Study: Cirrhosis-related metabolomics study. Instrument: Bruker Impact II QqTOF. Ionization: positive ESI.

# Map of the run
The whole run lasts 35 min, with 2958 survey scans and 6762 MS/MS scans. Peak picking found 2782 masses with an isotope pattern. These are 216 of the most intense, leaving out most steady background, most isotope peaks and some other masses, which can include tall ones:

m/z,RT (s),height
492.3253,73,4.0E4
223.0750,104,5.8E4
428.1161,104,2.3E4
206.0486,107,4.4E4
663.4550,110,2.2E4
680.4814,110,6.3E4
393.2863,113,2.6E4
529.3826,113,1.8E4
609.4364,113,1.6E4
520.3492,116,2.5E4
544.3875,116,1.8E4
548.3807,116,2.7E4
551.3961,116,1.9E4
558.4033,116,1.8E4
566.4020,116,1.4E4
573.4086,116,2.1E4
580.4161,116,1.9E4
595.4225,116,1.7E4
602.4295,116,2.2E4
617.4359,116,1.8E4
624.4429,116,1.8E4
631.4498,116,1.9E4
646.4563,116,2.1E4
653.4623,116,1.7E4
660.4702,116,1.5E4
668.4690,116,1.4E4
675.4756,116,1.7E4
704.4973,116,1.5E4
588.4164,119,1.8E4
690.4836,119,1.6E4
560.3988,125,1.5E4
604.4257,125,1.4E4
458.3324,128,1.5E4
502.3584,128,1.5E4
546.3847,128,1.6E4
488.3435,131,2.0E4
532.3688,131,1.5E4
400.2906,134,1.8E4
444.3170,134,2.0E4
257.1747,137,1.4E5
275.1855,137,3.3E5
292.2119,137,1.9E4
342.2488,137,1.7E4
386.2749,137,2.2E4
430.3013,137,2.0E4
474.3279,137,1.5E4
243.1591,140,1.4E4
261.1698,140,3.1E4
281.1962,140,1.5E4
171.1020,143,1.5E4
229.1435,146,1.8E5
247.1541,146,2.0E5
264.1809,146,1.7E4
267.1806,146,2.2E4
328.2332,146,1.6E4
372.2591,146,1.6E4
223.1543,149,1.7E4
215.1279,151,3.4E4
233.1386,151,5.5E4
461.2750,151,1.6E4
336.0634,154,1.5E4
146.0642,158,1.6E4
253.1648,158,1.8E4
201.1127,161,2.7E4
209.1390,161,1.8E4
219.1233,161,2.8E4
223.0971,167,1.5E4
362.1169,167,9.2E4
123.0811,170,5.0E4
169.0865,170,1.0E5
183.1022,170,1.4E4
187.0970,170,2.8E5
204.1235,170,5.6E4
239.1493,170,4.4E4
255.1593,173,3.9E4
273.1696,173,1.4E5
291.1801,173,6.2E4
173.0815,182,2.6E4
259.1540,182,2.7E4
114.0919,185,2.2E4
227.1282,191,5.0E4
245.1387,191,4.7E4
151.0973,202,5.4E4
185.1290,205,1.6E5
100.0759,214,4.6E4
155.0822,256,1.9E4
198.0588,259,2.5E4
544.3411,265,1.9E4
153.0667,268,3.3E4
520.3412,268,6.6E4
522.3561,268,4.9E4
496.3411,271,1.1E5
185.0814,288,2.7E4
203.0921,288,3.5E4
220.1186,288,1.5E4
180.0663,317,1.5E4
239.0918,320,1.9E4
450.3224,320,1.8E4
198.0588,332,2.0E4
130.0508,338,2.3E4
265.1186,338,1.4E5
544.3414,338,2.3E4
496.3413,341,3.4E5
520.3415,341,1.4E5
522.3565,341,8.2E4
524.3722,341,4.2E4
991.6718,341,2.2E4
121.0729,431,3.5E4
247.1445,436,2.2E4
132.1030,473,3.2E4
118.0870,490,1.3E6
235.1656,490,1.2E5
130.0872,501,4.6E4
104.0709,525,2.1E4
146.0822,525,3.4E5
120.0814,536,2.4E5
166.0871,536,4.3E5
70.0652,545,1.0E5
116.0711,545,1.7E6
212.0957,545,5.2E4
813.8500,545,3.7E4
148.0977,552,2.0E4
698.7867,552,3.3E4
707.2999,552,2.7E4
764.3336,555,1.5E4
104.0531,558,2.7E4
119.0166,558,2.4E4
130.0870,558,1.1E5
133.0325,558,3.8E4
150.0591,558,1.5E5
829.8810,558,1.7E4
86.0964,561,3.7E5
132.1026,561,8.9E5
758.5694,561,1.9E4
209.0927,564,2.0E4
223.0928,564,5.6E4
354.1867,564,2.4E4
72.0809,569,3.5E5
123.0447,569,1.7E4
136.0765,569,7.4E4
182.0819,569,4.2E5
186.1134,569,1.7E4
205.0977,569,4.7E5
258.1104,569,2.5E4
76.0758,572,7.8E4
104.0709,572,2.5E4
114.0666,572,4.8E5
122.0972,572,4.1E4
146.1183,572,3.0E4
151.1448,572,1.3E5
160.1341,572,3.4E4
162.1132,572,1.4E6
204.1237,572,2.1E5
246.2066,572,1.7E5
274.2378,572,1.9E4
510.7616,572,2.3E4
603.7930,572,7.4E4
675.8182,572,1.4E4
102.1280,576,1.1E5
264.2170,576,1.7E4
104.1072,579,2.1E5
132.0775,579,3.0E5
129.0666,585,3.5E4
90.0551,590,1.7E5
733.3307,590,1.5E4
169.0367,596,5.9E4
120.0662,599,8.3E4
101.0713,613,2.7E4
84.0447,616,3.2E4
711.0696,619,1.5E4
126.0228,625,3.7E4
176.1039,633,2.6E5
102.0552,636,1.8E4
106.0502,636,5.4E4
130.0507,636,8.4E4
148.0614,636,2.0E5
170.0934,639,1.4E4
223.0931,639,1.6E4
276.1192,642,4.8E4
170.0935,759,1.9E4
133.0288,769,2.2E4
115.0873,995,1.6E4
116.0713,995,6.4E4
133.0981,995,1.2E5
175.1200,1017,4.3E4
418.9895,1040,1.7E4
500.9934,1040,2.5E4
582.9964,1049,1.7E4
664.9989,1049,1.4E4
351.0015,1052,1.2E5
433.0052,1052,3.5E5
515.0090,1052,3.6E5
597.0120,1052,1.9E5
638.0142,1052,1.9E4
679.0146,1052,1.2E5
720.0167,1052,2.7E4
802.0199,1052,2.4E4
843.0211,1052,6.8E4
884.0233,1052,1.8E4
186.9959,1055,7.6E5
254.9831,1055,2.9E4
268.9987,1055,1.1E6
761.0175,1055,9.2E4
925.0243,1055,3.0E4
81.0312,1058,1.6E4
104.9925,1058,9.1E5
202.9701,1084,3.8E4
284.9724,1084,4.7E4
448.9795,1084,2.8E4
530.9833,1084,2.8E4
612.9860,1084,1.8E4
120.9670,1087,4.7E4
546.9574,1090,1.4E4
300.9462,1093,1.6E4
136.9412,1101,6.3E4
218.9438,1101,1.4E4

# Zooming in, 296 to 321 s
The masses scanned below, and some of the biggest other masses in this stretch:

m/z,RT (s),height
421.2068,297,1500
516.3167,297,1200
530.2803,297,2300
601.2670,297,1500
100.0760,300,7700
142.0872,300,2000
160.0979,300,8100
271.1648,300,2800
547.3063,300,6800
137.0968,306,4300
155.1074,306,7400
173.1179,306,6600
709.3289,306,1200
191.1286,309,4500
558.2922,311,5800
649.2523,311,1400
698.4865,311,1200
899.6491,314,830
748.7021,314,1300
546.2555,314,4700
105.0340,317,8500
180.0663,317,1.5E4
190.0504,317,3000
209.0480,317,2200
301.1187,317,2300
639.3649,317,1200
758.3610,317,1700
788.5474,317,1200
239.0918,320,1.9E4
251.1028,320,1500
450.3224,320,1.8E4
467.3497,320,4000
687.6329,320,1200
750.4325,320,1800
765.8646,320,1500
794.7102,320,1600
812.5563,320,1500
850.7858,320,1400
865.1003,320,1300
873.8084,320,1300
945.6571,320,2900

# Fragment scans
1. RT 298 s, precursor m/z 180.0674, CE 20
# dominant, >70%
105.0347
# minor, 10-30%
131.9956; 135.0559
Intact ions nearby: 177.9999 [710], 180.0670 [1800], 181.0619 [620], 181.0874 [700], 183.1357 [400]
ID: Ion formula probably C9H10NO3+.
Fragment ions:
- 105.0347: C7H5O+ (C2H5NO2 lost)

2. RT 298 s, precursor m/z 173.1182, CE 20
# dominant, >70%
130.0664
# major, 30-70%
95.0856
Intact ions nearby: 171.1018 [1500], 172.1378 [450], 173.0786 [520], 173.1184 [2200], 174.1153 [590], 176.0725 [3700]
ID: Ion formula probably C9H17O3+. This scan alone may not settle the call. Some main peaks are unassigned, so the spectrum may be mixed.

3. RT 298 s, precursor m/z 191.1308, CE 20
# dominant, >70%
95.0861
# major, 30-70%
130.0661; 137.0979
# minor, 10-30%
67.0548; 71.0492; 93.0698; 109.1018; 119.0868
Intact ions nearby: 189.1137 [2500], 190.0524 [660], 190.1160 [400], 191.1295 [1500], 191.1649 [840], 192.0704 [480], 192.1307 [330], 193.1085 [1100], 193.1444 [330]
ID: Likely formula C9H18O4 ([M+H]+, ion C9H19O4+).
Possible structures for C9H18O4 [M+H]+ (probability):
- 3,8-dihydroxynonanoic acid, CC(O)CCCCC(O)CC(=O)O: 0.08
- 3,9-dihydroxynonanoic acid, O=C(O)CC(O)CCCCCCO: 0.03
- not listed: 0.89
Fragment ions:
- 67.0548: C5H7+
- 71.0492: C4H7O+ (C5H12O3 lost)
- 93.0698: C7H9+
- 95.0861: C7H11+
- 109.1018: C8H13+
- 119.0868: C9H11+
- 137.0979: C9H13O+ (3 H2O lost)

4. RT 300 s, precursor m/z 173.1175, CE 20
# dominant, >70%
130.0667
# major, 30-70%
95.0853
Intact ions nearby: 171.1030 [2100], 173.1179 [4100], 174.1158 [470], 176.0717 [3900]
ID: Ion formula probably C9H17O3+. This scan alone may not settle the call. Some main peaks are unassigned, so the spectrum may be mixed.

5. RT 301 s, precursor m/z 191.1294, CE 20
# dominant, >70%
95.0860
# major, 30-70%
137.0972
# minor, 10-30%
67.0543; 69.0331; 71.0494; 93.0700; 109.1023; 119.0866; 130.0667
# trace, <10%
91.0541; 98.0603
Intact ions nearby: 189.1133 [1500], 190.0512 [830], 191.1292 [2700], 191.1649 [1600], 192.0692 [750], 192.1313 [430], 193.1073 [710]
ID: Likely formula C9H18O4 ([M+H]+, ion C9H19O4+).
Fragment ions:
- 67.0543: C5H7+
- 69.0331: C4H5O+
- 71.0494: C4H7O+ (C5H12O3 lost)
- 91.0541: C7H7+
- 93.0700: C7H9+
- 95.0860: C7H11+
- 109.1023: C8H13+
- 119.0866: C9H11+
- 137.0972: C9H13O+ (3 H2O lost)

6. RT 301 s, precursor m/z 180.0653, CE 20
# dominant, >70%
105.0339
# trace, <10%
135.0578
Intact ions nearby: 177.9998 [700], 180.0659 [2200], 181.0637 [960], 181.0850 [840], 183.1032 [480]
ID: Ion formula C9H10NO3+; adduct and structure open. Class: Benzene and substituted derivatives.
Fragment ions:
- 105.0339: C7H5O+ (C2H5NO2 lost)

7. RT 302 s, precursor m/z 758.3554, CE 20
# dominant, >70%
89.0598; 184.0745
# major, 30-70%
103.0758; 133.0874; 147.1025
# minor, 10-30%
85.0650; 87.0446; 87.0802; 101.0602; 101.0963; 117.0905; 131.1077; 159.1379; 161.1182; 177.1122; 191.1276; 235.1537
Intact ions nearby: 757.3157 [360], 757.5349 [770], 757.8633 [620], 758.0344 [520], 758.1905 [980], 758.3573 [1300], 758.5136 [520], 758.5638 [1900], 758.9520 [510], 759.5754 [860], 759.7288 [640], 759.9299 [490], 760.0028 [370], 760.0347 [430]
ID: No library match. Ranked ion formulas (unconfirmed): C43H52NO11+ 0.12. Fragments with one fitting formula: 89.0598 C4H9O2+, 87.0446 C4H7O2+. Commonly read as 89.0598 (polyethylene glycol unit), though other structures fit. The spectrum may be mixed.

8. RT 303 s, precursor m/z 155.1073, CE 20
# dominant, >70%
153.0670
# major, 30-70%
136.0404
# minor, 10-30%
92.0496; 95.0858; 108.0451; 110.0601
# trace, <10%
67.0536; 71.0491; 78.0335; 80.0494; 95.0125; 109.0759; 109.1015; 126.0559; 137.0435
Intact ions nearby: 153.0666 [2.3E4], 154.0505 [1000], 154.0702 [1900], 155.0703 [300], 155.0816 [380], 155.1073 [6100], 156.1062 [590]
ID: Ion formula probably C9H15O2+. This ion alone may not settle the call. Some main peaks are unassigned, so the spectrum may be mixed.

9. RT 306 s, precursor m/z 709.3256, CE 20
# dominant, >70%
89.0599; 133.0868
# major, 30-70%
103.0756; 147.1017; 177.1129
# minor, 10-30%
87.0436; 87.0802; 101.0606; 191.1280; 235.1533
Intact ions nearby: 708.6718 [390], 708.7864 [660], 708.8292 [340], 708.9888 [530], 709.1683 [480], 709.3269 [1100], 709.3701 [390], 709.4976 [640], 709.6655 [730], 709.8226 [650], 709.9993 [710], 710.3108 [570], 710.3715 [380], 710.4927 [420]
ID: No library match. Ranked ion formulas (unconfirmed): C32H53O17+ 0.19; C39H49O12+ 0.10. Fragments with one fitting formula: 89.0599 C4H9O2+, 87.0436 C4H7O2+. Commonly read as 89.0599 (polyethylene glycol unit), though other structures fit. The spectrum may be mixed.

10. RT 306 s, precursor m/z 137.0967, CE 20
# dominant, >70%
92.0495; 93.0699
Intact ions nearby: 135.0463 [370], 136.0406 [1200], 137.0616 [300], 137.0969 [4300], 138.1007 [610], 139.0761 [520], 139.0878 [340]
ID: Ion formula probably C9H13O+. May be an in-source fragment. Some main peaks are unassigned, so the spectrum may be mixed.

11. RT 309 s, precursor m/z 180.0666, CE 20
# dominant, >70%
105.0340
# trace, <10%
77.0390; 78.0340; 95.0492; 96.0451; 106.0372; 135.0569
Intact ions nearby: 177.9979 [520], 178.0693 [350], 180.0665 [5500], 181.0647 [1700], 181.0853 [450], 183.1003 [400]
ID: Ion formula C9H10NO3+; adduct and structure open. Class: Benzene and substituted derivatives.
Fragment ions:
- 77.0390: C6H5+ (C3H5NO3 lost)
- 78.0340: C5H4N+ (C4H6O3 lost)
- 95.0492: C6H7O+ (C3H3NO2 lost)
- 96.0451: C5H6NO+ (C4H4O2 lost)
- 105.0340: C7H5O+ (C2H5NO2 lost)

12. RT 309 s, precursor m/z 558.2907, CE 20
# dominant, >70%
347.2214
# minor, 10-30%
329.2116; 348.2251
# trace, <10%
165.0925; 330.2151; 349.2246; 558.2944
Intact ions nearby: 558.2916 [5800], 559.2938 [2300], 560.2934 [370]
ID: Likely formula C27H40O11 ([M+NH4]+, ion C27H44NO11+).
Fragment ions:
- 165.0925: C10H13O2+
- 329.2116: C21H29O3+
- 347.2214: C21H31O4+
- 558.2944: C27H44NO11+ (precursor)

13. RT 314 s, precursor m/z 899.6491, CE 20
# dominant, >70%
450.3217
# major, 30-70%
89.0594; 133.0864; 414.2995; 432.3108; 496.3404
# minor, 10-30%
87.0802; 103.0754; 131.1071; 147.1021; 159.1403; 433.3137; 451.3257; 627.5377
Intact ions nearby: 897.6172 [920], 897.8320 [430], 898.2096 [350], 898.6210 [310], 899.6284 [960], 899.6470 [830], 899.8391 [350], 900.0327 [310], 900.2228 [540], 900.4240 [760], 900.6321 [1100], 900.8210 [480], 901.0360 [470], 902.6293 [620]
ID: Ion formula C52H87N2O10+; adduct and structure open. This scan alone may not settle the call. The spectrum may be mixed.
Fragment ions:
- 87.0802: C5H11O+
- 103.0754: C5H11O2+
- 131.1071: C7H15O2+
- 147.1021: C7H15O3+
- 159.1403: C9H19O2+
- 432.3108: C26H42NO4+
- 496.3404: C31H46NO4+

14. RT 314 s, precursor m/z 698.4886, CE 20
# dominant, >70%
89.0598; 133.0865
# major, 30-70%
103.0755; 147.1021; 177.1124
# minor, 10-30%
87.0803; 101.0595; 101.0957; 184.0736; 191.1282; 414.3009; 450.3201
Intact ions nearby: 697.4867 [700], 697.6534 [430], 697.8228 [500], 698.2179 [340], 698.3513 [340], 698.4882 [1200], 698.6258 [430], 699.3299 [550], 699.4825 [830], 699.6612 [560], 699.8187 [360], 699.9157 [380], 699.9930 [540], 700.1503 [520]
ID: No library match. Ranked ion formulas (unconfirmed): C38H68NO10+ 0.08. Fragments with one fitting formula: 89.0598 C4H9O2+. Commonly read as 89.0598 (polyethylene glycol unit), though other structures fit. The spectrum may be mixed.

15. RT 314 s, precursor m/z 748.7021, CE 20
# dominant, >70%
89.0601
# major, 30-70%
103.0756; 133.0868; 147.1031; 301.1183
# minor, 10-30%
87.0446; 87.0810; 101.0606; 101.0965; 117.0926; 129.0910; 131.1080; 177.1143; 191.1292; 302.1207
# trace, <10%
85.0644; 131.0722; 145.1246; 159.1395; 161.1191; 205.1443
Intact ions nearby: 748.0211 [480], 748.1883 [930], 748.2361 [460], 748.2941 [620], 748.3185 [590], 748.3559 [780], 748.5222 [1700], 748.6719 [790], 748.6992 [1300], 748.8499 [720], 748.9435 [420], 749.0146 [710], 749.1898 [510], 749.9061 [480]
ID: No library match. No confident formula. Fragments with one fitting formula: 145.1246 C8H17O2+, 89.0601 C4H9O2+, 87.0446 C4H7O2+. Commonly read as 89.0601 (polyethylene glycol unit), though other structures fit. The spectrum may be mixed.

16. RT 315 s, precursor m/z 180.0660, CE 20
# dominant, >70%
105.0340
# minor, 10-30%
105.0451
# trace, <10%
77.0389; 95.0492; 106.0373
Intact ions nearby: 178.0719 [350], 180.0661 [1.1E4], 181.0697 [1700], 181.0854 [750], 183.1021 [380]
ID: Ion formula C9H10NO3+; adduct and structure open. Class: Benzene and substituted derivatives.
Fragment ions:
- 77.0389: C6H5+ (C3H5NO3 lost)
- 95.0492: C6H7O+ (C3H3NO2 lost)
- 105.0340: C7H5O+ (C2H5NO2 lost)

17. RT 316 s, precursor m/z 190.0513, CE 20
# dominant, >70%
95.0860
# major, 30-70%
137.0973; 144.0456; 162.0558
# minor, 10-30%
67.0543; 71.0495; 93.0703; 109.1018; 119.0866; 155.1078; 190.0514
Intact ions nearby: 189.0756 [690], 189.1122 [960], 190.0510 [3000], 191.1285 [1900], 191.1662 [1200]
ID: Ion formula C10H8NO3+; adduct and structure open. This scan alone may not settle the call. Some main peaks are unassigned, so the spectrum may be mixed.

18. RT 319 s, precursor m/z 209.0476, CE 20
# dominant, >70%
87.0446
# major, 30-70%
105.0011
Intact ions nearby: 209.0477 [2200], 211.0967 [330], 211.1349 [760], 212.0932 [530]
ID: Likely formula C7H12O5S ([M+H]+, ion C7H13O5S+).
Possible structures for C7H12O5S [M+H]+ (probability):
- COC(=O)CCS(=O)CCC(=O)O (in silico): 0.20
- not listed: 0.80
Fragment ions:
- 87.0446: C4H7O2+ (C3H6O3S lost)
- 105.0011: C3H5O2S+ (C4H8O3 lost)

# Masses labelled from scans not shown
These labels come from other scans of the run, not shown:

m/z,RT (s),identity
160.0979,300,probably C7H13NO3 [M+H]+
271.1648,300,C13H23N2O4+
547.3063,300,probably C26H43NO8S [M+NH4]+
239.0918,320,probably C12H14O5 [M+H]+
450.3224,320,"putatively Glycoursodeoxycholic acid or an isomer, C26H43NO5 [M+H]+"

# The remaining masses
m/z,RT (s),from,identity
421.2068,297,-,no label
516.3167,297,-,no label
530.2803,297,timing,probably [M+H]+ of the molecule that gives 547.3063 (C26H43NO8S)
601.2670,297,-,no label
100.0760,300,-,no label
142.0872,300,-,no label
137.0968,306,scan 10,tentatively C9H13O+ (the spectrum may be mixed)
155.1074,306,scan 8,tentatively C9H15O2+ (the spectrum may be mixed)
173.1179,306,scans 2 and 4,tentatively C9H17O3+ (the spectrum may be mixed)
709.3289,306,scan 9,no label
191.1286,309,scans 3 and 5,probably C9H18O4 [M+H]+
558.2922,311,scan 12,probably C27H40O11 [M+NH4]+
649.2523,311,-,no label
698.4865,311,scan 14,no label
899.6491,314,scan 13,probably C52H87N2O10+ (the spectrum may be mixed)
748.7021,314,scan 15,no label
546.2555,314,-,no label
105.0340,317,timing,probably an in-source fragment of the molecule that gives 180.0663 (tentatively C9H10NO3+)
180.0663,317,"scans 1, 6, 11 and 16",tentatively C9H10NO3+
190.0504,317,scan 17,probably C10H8NO3+ (the spectrum may be mixed)
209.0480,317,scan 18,probably C7H12O5S [M+H]+
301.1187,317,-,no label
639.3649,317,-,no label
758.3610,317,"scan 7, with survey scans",probably an isotope peak of 757.8628
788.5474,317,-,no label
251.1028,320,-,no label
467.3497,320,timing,probably [M+NH4]+ of the molecule that gives 450.3224 (putatively Glycoursodeoxycholic acid or an isomer)
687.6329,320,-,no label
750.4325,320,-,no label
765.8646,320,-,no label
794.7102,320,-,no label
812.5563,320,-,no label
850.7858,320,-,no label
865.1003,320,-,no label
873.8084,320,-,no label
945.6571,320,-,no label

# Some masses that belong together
- At 300 s, 2 masses probably come from one molecule, C26H43NO8S: 547.3063 [M+NH4]+ and 530.2803 [M+H]+.
- At 320 s, 2 masses probably come from one molecule, putatively Glycoursodeoxycholic acid or an isomer (C26H43NO5): 450.3224 [M+H]+ and 467.3497 [M+NH4]+.